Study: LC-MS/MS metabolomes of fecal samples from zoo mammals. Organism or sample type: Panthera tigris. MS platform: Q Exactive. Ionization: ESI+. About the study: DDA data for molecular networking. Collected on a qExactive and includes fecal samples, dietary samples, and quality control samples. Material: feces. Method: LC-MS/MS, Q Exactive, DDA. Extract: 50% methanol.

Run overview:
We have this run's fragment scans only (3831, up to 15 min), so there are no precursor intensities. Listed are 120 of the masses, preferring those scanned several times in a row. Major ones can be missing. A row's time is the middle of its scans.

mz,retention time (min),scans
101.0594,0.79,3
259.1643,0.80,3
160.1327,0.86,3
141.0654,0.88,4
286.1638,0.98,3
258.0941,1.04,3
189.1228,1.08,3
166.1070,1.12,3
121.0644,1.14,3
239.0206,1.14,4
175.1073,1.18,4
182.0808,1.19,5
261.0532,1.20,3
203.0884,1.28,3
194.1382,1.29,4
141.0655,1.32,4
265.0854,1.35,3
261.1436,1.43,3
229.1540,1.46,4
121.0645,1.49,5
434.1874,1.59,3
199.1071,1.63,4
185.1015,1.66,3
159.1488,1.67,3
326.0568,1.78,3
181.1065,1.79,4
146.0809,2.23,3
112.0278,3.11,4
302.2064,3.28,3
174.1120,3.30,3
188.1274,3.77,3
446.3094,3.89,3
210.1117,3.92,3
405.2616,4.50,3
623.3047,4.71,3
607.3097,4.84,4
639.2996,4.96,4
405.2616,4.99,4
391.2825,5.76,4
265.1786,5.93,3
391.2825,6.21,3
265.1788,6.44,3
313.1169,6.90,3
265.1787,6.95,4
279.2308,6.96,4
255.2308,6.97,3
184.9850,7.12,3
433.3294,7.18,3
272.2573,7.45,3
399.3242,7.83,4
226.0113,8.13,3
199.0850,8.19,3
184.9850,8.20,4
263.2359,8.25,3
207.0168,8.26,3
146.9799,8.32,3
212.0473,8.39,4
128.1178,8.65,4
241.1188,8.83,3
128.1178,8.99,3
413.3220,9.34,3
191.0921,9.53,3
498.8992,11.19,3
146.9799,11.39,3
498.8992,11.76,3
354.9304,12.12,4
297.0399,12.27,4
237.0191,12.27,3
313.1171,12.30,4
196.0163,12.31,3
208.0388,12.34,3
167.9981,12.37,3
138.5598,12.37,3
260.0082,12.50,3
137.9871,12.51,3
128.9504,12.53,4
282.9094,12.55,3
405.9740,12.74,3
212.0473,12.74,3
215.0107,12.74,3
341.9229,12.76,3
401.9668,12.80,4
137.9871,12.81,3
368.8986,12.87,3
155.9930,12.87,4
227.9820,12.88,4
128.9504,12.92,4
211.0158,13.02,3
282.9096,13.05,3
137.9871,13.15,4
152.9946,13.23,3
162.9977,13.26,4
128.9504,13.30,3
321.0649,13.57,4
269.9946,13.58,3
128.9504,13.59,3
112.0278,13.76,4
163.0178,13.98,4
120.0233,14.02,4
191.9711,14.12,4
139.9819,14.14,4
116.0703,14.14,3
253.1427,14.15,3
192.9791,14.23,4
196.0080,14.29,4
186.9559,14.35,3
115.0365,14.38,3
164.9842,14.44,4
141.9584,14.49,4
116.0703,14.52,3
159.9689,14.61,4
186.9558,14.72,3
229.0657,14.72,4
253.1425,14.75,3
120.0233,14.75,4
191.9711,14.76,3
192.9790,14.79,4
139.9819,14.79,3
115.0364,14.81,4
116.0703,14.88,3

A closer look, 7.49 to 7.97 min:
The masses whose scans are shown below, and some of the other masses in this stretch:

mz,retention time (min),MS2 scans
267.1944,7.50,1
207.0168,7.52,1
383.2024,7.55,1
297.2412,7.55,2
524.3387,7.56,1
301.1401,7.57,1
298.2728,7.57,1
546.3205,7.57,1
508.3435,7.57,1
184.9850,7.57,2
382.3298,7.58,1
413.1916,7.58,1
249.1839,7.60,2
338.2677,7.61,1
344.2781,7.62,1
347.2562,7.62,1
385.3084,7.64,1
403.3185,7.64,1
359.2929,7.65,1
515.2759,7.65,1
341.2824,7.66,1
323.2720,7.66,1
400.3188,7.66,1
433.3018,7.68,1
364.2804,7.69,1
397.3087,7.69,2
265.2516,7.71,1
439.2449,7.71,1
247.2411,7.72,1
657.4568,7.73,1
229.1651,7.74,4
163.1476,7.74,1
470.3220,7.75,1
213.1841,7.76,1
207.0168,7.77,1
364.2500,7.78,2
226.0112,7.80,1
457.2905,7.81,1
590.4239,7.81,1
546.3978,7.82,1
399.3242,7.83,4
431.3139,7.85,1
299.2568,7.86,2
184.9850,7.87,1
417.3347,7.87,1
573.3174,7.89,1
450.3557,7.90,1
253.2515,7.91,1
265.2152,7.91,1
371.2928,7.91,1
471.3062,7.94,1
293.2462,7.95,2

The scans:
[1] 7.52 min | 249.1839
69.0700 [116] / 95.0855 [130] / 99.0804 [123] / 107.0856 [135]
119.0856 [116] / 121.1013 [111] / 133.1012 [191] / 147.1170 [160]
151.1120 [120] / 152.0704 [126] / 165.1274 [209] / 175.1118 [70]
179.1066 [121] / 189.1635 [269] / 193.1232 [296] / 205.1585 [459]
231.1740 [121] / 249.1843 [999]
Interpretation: Ion formula C16H25O2+; adduct and structure open.
Peak formulas, by exact mass:
249.1843 C16H25O2+ (precursor)
231.1740 C16H23O+ loss of H2O
205.1585 C14H21O+ loss of C2H4O
193.1232 C12H17O2+ loss of C4H8
189.1635 C14H21+ loss of C2H4O2
179.1066 C11H15O2+ loss of C5H10
175.1118 C12H15O+ loss of C4H10O
165.1274 C11H17O+ loss of C5H8O
151.1120 C10H15O+ loss of C6H10O
147.1170 C11H15+ loss of C5H10O2
133.1012 C10H13+ loss of C6H12O2
121.1013 C9H13+ loss of C7H12O2
119.0856 C9H11+ loss of C7H14O2
107.0856 C8H11+ loss of C8H14O2
99.0804 C6H11O+ loss of C10H14O
95.0855 C7H11+ loss of C9H14O2
69.0700 C5H9+ loss of C11H16O2

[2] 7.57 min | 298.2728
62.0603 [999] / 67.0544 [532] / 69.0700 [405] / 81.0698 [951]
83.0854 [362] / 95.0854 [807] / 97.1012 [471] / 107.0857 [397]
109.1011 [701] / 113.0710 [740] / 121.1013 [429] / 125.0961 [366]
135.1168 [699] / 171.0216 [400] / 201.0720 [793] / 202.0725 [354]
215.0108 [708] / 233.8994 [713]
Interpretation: NAE 16:1, C18H35NO2, [M+H]+; N-acylethanolamine by its class-specific fragments.
Peak formulas, by exact mass:
135.1168 C10H15+
125.0961 C8H13O+ loss of C10H23NO
121.1013 C9H13+
109.1011 C8H13+ loss of C10H23NO2
107.0857 C8H11+
97.1012 C7H13+
95.0854 C7H11+
83.0854 C6H11+
81.0698 C6H9+
69.0700 C5H9+
67.0544 C5H7+
62.0603 C2H8NO+

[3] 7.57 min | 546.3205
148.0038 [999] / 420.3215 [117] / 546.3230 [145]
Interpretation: Best ion formula, uncertain: C29H49NNaO5S+.

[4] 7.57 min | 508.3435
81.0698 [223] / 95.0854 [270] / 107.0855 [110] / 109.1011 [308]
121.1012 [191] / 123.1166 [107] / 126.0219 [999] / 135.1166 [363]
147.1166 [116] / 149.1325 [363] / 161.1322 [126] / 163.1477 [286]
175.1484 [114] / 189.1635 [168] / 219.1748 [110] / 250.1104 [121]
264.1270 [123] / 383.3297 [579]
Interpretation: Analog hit: Taurolithocholic acid | CC(CCC(O)=NCCS(=O)(=O)O)C1CCC2C3CCC4CC(O)CCC4(C)C3CCC12C | [M+H-H2O]+ | delta +42.0470 | +C3H6. 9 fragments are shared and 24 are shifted. That gives C29H50NO4S+. The scaffold is a hypothesis.
Peak formulas, by exact mass:
383.3297 C27H43O+ loss of C2H7NO3S
250.1104 C10H20NO4S+
219.1748 C15H23O+
189.1635 C14H21+
175.1484 C13H19+
163.1477 C12H19+
161.1322 C12H17+
149.1325 C11H17+
147.1166 C11H15+
135.1166 C10H15+
126.0219 C2H8NO3S+
123.1166 C9H15+
121.1012 C9H13+
109.1011 C8H13+
107.0855 C8H11+
95.0854 C7H11+
81.0698 C6H9+

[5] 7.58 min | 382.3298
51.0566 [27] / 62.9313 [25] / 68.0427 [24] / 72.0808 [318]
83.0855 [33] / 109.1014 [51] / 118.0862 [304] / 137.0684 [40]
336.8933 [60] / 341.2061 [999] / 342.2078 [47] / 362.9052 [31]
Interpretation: Best ion formula, uncertain: C23H44NO3+. A better scan would help confirm this. Much of the strong signal is not assigned to this ion.

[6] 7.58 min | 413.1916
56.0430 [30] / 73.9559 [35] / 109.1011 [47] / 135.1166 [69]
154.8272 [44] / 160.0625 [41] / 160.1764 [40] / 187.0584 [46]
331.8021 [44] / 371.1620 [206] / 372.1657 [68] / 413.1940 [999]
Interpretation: Small ions: 135.1166 C10H15+, 109.1011 C8H13+. Formula: undetermined. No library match.

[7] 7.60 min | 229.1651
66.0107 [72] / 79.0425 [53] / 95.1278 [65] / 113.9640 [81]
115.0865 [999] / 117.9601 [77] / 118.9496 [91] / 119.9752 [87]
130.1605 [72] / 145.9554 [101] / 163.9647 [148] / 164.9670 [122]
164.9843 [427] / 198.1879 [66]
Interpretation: Ion formula C10H21N4O2+; adduct and structure open.
Peak formulas, by exact mass:
115.0865 C5H11N2O+ loss of C5H10N2O

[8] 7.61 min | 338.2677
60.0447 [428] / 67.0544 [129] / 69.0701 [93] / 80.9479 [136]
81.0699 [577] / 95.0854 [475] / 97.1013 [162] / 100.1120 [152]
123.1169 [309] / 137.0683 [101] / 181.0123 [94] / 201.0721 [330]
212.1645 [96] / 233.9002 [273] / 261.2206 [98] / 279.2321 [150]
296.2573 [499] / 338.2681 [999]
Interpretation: Ion formula C20H36NO3+; adduct and structure open.
Peak formulas, by exact mass:
338.2681 C20H36NO3+ (precursor)
296.2573 C18H34NO2+ loss of C2H2O
279.2321 C18H31O2+ loss of C2H5NO
261.2206 C18H29O+ loss of C2H7NO2
212.1645 C12H22NO2+ loss of C8H14O
123.1169 C9H15+
100.1120 C6H14N+
97.1013 C7H13+
95.0854 C7H11+
81.0699 C6H9+
69.0701 C5H9+
67.0544 C5H7+
60.0447 C2H6NO+

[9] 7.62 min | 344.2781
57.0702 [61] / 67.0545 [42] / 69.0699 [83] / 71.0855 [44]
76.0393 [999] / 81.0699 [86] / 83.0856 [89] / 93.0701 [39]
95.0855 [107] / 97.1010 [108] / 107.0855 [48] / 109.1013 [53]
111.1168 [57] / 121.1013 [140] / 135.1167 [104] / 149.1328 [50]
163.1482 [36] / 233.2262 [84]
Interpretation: Ion formula C19H38NO4+; adduct and structure open.
Peak formulas, by exact mass:
233.2262 C17H29+
149.1328 C11H17+
135.1167 C10H15+
121.1013 C9H13+
111.1168 C8H15+
109.1013 C8H13+
107.0855 C8H11+
97.1010 C7H13+
95.0855 C7H11+
83.0856 C6H11+
81.0699 C6H9+
76.0393 C2H6NO2+
71.0855 C5H11+
69.0699 C5H9+
67.0545 C5H7+
57.0702 C4H9+

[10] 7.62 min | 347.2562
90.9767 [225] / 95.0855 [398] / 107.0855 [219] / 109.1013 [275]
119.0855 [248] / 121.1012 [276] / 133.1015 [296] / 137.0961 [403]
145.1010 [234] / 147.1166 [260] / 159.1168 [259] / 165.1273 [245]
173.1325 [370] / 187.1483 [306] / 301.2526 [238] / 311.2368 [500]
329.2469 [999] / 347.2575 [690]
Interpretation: Ion formula C22H35O3+; adduct and structure open.
Peak formulas, by exact mass:
347.2575 C22H35O3+ (precursor)
329.2469 C22H33O2+ loss of H2O
311.2368 C22H31O+ loss of 2 H2O
301.2526 C21H33O+ loss of CH2O2
187.1483 C14H19+ loss of C8H16O3
173.1325 C13H17+ loss of C9H18O3
165.1273 C11H17O+ loss of C11H18O2
159.1168 C12H15+ loss of C10H20O3
147.1166 C11H15+
145.1010 C11H13+
137.0961 C9H13O+
133.1015 C10H13+
121.1012 C9H13+
119.0855 C9H11+
109.1013 C8H13+
107.0855 C8H11+
95.0855 C7H11+

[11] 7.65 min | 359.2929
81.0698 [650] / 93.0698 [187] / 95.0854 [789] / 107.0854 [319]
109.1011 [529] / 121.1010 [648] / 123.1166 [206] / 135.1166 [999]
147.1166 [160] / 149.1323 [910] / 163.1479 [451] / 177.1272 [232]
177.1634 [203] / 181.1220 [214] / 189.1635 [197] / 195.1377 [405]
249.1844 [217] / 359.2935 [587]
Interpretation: Ion formula C24H39O2+; adduct and structure open. Likely class: Steroids and steroid derivatives.
Peak formulas, by exact mass:
359.2935 C24H39O2+ (precursor)
249.1844 C16H25O2+ loss of C8H14
195.1377 C12H19O2+ loss of C12H20
189.1635 C14H21+ loss of C10H18O2
181.1220 C11H17O2+ loss of C13H22
177.1634 C13H21+ loss of C11H18O2
177.1272 C12H17O+ loss of C12H22O
163.1479 C12H19+ loss of C12H20O2
149.1323 C11H17+
147.1166 C11H15+
135.1166 C10H15+
123.1166 C9H15+
121.1010 C9H13+
109.1011 C8H13+
107.0854 C8H11+
95.0854 C7H11+
93.0698 C7H9+
81.0698 C6H9+

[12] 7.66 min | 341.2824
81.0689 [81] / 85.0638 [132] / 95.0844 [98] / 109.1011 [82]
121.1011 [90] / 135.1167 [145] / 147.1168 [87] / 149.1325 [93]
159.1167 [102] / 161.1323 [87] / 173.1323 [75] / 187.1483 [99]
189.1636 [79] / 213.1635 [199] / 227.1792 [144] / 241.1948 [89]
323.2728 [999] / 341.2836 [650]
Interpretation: Ion formula C24H37O+; adduct and structure open. Likely class: Steroids and steroid derivatives.
Peak formulas, by exact mass:
341.2836 C24H37O+ (precursor)
323.2728 C24H35+ loss of H2O
241.1948 C18H25+ loss of C6H12O
227.1792 C17H23+ loss of C7H14O
213.1635 C16H21+ loss of C8H16O
189.1636 C14H21+ loss of C10H16O
187.1483 C14H19+ loss of C10H18O
173.1323 C13H17+ loss of C11H20O
161.1323 C12H17+ loss of C12H20O
159.1167 C12H15+ loss of C12H22O
149.1325 C11H17+ loss of C13H20O
147.1168 C11H15+ loss of C13H22O
135.1167 C10H15+
121.1011 C9H13+
109.1011 C8H13+
85.0638 C5H9O+
81.0689 C6H9+

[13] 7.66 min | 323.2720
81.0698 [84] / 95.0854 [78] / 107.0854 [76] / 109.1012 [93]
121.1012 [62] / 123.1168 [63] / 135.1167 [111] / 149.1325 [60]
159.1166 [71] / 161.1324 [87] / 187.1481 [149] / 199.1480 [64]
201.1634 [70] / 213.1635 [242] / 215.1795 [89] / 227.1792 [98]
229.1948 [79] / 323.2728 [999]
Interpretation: Ion formula C24H35+; adduct and structure open.
Peak formulas, by exact mass:
323.2728 C24H35+ (precursor)
229.1948 C17H25+ loss of C7H10
227.1792 C17H23+ loss of C7H12
215.1795 C16H23+ loss of C8H12
213.1635 C16H21+ loss of C8H14
201.1634 C15H21+ loss of C9H14
199.1480 C15H19+ loss of C9H16
187.1481 C14H19+ loss of C10H16
161.1324 C12H17+ loss of C12H18
159.1166 C12H15+ loss of C12H20
149.1325 C11H17+ loss of C13H18
135.1167 C10H15+ loss of C14H20
123.1168 C9H15+
121.1012 C9H13+
109.1012 C8H13+
107.0854 C8H11+
95.0854 C7H11+
81.0698 C6H9+

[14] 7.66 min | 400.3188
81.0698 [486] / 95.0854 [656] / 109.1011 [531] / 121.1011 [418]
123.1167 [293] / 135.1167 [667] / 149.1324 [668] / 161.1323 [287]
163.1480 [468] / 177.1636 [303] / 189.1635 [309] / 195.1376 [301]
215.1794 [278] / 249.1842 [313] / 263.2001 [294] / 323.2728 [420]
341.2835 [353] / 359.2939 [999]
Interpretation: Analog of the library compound (CC(CCC(=O)O)C1CCC2C3CCC4CC(NCC(=O)O)CCC4(C)C3CCC12C); mass difference -34.0055, -H2O2. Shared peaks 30, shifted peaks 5. That gives C26H41NO2 ([M+H]+). Suggests H2O2 fewer. The scaffold is a hypothesis.
Peak formulas, by exact mass:
359.2939 C24H39O2+ loss of C2H3N
341.2835 C24H37O+ loss of C2H5NO
323.2728 C24H35+ loss of C2H7NO2
263.2001 C17H27O2+ loss of C9H15N
249.1842 C16H25O2+ loss of C10H17N
215.1794 C16H23+ loss of C10H19NO2
195.1376 C12H19O2+
189.1635 C14H21+
177.1636 C13H21+
163.1480 C12H19+
161.1323 C12H17+
149.1324 C11H17+
135.1167 C10H15+
123.1167 C9H15+
121.1011 C9H13+
109.1011 C8H13+
95.0854 C7H11+
81.0698 C6H9+

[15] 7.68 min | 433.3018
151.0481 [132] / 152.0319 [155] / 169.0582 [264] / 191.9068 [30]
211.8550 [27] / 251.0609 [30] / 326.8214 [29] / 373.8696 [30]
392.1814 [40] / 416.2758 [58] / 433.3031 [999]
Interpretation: Likely the lipid FA 18:1 amide of glutamine (C23H42N2O4, [M+Na]+).
Peak formulas, by exact mass:
433.3031 C23H42N2NaO4+ (precursor)
416.2758 C23H39NNaO4+ loss of NH3
169.0582 C5H10N2NaO3+
152.0319 C5H7NNaO3+
151.0481 C5H8N2NaO2+

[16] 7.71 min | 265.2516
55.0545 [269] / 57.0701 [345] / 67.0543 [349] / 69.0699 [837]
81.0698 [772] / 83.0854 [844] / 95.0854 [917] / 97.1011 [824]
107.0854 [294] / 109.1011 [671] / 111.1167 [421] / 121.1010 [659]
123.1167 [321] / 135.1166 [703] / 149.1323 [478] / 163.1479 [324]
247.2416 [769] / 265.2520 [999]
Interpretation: Ion formula C18H33O+; adduct and structure open.
Peak formulas, by exact mass:
265.2520 C18H33O+ (precursor)
247.2416 C18H31+ loss of H2O
163.1479 C12H19+ loss of C6H14O
149.1323 C11H17+ loss of C7H16O
135.1166 C10H15+ loss of C8H18O
123.1167 C9H15+ loss of C9H18O
121.1010 C9H13+ loss of C9H20O
111.1167 C8H15+ loss of C10H18O
109.1011 C8H13+ loss of C10H20O
107.0854 C8H11+ loss of C10H22O
97.1011 C7H13+ loss of C11H20O
95.0854 C7H11+ loss of C11H22O
83.0854 C6H11+ loss of C12H22O
81.0698 C6H9+ loss of C12H24O
69.0699 C5H9+ loss of C13H24O
67.0543 C5H7+ loss of C13H26O
57.0701 C4H9+
55.0545 C4H7+

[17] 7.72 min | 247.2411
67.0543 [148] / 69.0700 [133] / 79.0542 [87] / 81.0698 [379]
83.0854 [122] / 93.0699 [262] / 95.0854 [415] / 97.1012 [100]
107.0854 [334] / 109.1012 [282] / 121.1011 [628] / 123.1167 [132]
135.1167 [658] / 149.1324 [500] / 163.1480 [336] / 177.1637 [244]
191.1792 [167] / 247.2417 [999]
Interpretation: Ion formula C18H31+; adduct and structure open.
Peak formulas, by exact mass:
247.2417 C18H31+ (precursor)
191.1792 C14H23+ loss of C4H8
177.1637 C13H21+ loss of C5H10
163.1480 C12H19+ loss of C6H12
149.1324 C11H17+ loss of C7H14
135.1167 C10H15+ loss of C8H16
123.1167 C9H15+ loss of C9H16
121.1011 C9H13+ loss of C9H18
109.1012 C8H13+ loss of C10H18
107.0854 C8H11+ loss of C10H20
97.1012 C7H13+ loss of C11H18
95.0854 C7H11+ loss of C11H20
93.0699 C7H9+ loss of C11H22
83.0854 C6H11+ loss of C12H20
81.0698 C6H9+ loss of C12H22
79.0542 C6H7+ loss of C12H24
69.0700 C5H9+ loss of C13H22
67.0543 C5H7+ loss of C13H24

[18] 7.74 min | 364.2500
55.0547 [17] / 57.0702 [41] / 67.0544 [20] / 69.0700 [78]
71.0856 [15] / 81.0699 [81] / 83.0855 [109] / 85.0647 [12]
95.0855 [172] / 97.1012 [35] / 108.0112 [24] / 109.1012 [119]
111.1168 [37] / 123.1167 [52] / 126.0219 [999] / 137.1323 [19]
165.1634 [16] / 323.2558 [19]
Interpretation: [M+H]+, C18H37NO4S, CCCCCCCCCCCCCCCC(=O)NCCS(=O)(=O)O, Tau-C16:0 [level 2] Chain isomers are possible.
Peak formulas, by exact mass:
137.1323 C10H17+
126.0219 C2H8NO3S+
123.1167 C9H15+
109.1012 C8H13+
108.0112 C2H6NO2S+
97.1012 C7H13+
95.0855 C7H11+
83.0855 C6H11+
81.0699 C6H9+
71.0856 C5H11+
69.0700 C5H9+
67.0544 C5H7+
57.0702 C4H9+
55.0547 C4H7+

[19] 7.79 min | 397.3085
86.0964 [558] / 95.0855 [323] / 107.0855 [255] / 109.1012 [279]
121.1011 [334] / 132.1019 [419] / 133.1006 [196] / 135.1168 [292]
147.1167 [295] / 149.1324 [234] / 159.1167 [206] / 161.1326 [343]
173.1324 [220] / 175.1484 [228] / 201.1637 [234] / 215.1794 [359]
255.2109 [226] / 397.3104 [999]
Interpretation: Small ions: 173.1324 C13H17+, 161.1326 C12H17+, 159.1167 C12H15+, 149.1324 C11H17+, 147.1167 C11H15+, 135.1168 C10H15+, 133.1006 C10H13+, 132.1019 C6H14NO2+, 121.1011 C9H13+, 109.1012 C8H13+, 107.0855 C8H11+, 95.0855 C7H11+, 86.0964 C5H12N+. Possible markers: 86.0964 (leucine or isoleucine immonium). Formula: undetermined. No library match.

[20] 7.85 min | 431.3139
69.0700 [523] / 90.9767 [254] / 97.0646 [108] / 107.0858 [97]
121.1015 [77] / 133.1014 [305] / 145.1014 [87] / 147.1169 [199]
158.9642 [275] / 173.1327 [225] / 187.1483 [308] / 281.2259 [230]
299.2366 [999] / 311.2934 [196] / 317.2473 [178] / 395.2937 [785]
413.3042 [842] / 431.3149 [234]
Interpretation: [M+H]+ of C27H42O4. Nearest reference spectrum Hecogenin, CC1CCC2(OC1)OC1CC3C4CCC5CC(O)CCC5(C)C4CC(=O)C3(C)C1C2C; the fit is partial, so an isomer is as likely.
Peak formulas, by exact mass:
431.3149 C27H43O4+ (precursor)
413.3042 C27H41O3+ loss of H2O
395.2937 C27H39O2+ loss of 2 H2O
317.2473 C21H33O2+ loss of C6H10O2
299.2366 C21H31O+ loss of C6H12O3
281.2259 C21H29+ loss of C6H14O4
187.1483 C14H19+
173.1327 C13H17+
147.1169 C11H15+
145.1014 C11H13+
133.1014 C10H13+
121.1015 C9H13+
107.0858 C8H11+
97.0646 C6H9O+

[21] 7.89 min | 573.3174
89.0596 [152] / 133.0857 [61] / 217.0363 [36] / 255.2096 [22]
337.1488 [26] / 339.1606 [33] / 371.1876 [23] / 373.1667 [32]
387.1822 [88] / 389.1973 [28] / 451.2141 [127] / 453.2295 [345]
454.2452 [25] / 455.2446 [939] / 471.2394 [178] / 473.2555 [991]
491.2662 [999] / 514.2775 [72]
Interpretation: Small ions: 133.0857 C6H13O3+, 89.0596 C4H9O2+. Possible markers: 89.0596 (polyethylene glycol unit). Formula: undetermined. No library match.

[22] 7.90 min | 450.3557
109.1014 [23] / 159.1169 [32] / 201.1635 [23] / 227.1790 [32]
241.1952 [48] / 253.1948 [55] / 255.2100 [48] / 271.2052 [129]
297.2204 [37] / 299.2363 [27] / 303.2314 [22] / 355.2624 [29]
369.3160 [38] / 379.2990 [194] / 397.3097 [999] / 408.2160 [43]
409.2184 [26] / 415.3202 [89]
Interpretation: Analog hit: trihydroxycholestanoic acid | CC(CCCC(C)C1CCC2C3C(O)CC4CC(O)CCC4(C)C3CC(O)C12C)C(=O)O | [M+NH4]+ | delta -18.0106 | -H2O. (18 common, 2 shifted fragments) That gives C27H48NO4+. The link is tentative.
Peak formulas, by exact mass:
415.3202 C27H43O3+ loss of H2O + NH3
397.3097 C27H41O2+ loss of 2 H2O + NH3
379.2990 C27H39O+
303.2314 C20H31O2+ loss of C7H17NO2
241.1952 C18H25+
227.1790 C17H23+
201.1635 C15H21+
159.1169 C12H15+
109.1014 C8H13+

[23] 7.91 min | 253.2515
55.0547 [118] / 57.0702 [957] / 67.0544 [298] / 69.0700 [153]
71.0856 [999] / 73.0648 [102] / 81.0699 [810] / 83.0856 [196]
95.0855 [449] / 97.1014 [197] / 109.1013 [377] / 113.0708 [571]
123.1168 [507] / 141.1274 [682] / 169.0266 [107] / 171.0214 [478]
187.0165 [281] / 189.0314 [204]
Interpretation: Ion formula C17H33O+; adduct and structure open.
Peak formulas, by exact mass:
141.1274 C9H17O+ loss of C8H16
123.1168 C9H15+ loss of C8H18O
109.1013 C8H13+ loss of C9H20O
97.1014 C7H13+ loss of C10H20O
95.0855 C7H11+ loss of C10H22O
83.0856 C6H11+ loss of C11H22O
81.0699 C6H9+ loss of C11H24O
73.0648 C4H9O+ loss of C13H24
71.0856 C5H11+ loss of C12H22O
69.0700 C5H9+ loss of C12H24O
67.0544 C5H7+ loss of C12H26O
57.0702 C4H9+ loss of C13H24O
55.0547 C4H7+ loss of C13H26O

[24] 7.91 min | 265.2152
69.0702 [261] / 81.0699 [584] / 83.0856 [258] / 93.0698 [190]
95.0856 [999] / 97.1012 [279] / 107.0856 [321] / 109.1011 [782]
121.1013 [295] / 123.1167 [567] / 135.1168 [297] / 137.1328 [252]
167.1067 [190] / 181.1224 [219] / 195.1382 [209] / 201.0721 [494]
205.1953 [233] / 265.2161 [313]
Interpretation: Ion formula C17H29O2+; adduct and structure open.
Peak formulas, by exact mass:
265.2161 C17H29O2+ (precursor)
205.1953 C15H25+ loss of C2H4O2
195.1382 C12H19O2+ loss of C5H10
181.1224 C11H17O2+ loss of C6H12
167.1067 C10H15O2+ loss of C7H14
137.1328 C10H17+ loss of C7H12O2
135.1168 C10H15+ loss of C7H14O2
123.1167 C9H15+ loss of C8H14O2
121.1013 C9H13+ loss of C8H16O2
109.1011 C8H13+ loss of C9H16O2
107.0856 C8H11+ loss of C9H18O2
97.1012 C7H13+ loss of C10H16O2
95.0856 C7H11+ loss of C10H18O2
93.0698 C7H9+ loss of C10H20O2
83.0856 C6H11+ loss of C11H18O2
81.0699 C6H9+ loss of C11H20O2
69.0702 C5H9+ loss of C12H20O2

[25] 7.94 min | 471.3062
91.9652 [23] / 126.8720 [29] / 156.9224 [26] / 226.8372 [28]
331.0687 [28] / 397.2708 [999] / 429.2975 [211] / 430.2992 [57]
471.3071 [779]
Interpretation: Best ion formula, uncertain: C27H44NaO5+.
Peak formulas, by exact mass:
471.3071 C27H44NaO5+ (precursor)
429.2975 C25H42NaO4+ loss of C2H2O
397.2708 C24H38NaO3+ loss of C3H6O2

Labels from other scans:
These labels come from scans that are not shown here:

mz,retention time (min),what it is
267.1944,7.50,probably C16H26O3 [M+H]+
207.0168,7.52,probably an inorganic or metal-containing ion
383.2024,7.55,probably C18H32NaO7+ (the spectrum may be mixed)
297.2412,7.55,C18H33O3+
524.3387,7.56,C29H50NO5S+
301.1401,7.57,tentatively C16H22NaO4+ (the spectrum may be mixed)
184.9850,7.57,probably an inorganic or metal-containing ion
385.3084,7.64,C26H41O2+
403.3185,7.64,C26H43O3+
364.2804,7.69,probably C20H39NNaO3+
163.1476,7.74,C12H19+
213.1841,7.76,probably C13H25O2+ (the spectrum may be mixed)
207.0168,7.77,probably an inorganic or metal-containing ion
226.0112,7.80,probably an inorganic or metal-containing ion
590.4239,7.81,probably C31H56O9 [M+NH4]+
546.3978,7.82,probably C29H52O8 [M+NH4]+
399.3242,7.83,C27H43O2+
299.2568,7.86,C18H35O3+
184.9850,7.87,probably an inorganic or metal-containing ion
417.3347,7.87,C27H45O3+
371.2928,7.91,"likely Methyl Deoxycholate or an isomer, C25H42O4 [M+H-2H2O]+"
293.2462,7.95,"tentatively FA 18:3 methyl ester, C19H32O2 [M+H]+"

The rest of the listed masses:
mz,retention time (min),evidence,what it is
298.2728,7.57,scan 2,"NAE 16:1, C18H35NO2 [M+H]+"
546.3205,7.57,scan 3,tentatively C29H49NNaO5S+
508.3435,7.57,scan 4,C29H50NO4S+
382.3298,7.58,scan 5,tentatively C23H44NO3+ (the spectrum may be mixed)
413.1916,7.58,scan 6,not assigned
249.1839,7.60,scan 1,C16H25O2+
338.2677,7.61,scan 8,C20H36NO3+
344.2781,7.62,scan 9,C19H38NO4+
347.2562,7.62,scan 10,C22H35O3+
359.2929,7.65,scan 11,C24H39O2+
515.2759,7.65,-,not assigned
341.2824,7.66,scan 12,C24H37O+
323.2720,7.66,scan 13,C24H35+
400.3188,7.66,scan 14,probably C26H41NO2 [M+H]+
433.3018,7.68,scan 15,"likely FA 18:1 amide of glutamine, C23H42N2O4 [M+Na]+"
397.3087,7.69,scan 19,not assigned
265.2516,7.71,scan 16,C18H33O+
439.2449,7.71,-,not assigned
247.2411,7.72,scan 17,C18H31+
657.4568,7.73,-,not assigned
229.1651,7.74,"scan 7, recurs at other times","C10H21N4O2+ (perhaps background, or a peak's tail)"
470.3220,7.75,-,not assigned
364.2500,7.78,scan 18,"putatively Tau-C16:0 or an isomer, C18H37NO4S [M+H]+"
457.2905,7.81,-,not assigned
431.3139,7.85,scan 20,"tentatively Hecogenin or an isomer, C27H42O4 [M+H]+"
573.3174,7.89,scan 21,not assigned
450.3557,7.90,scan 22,C27H48NO4+
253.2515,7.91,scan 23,C17H33O+
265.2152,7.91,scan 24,C17H29O2+
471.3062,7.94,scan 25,tentatively C27H44NaO5+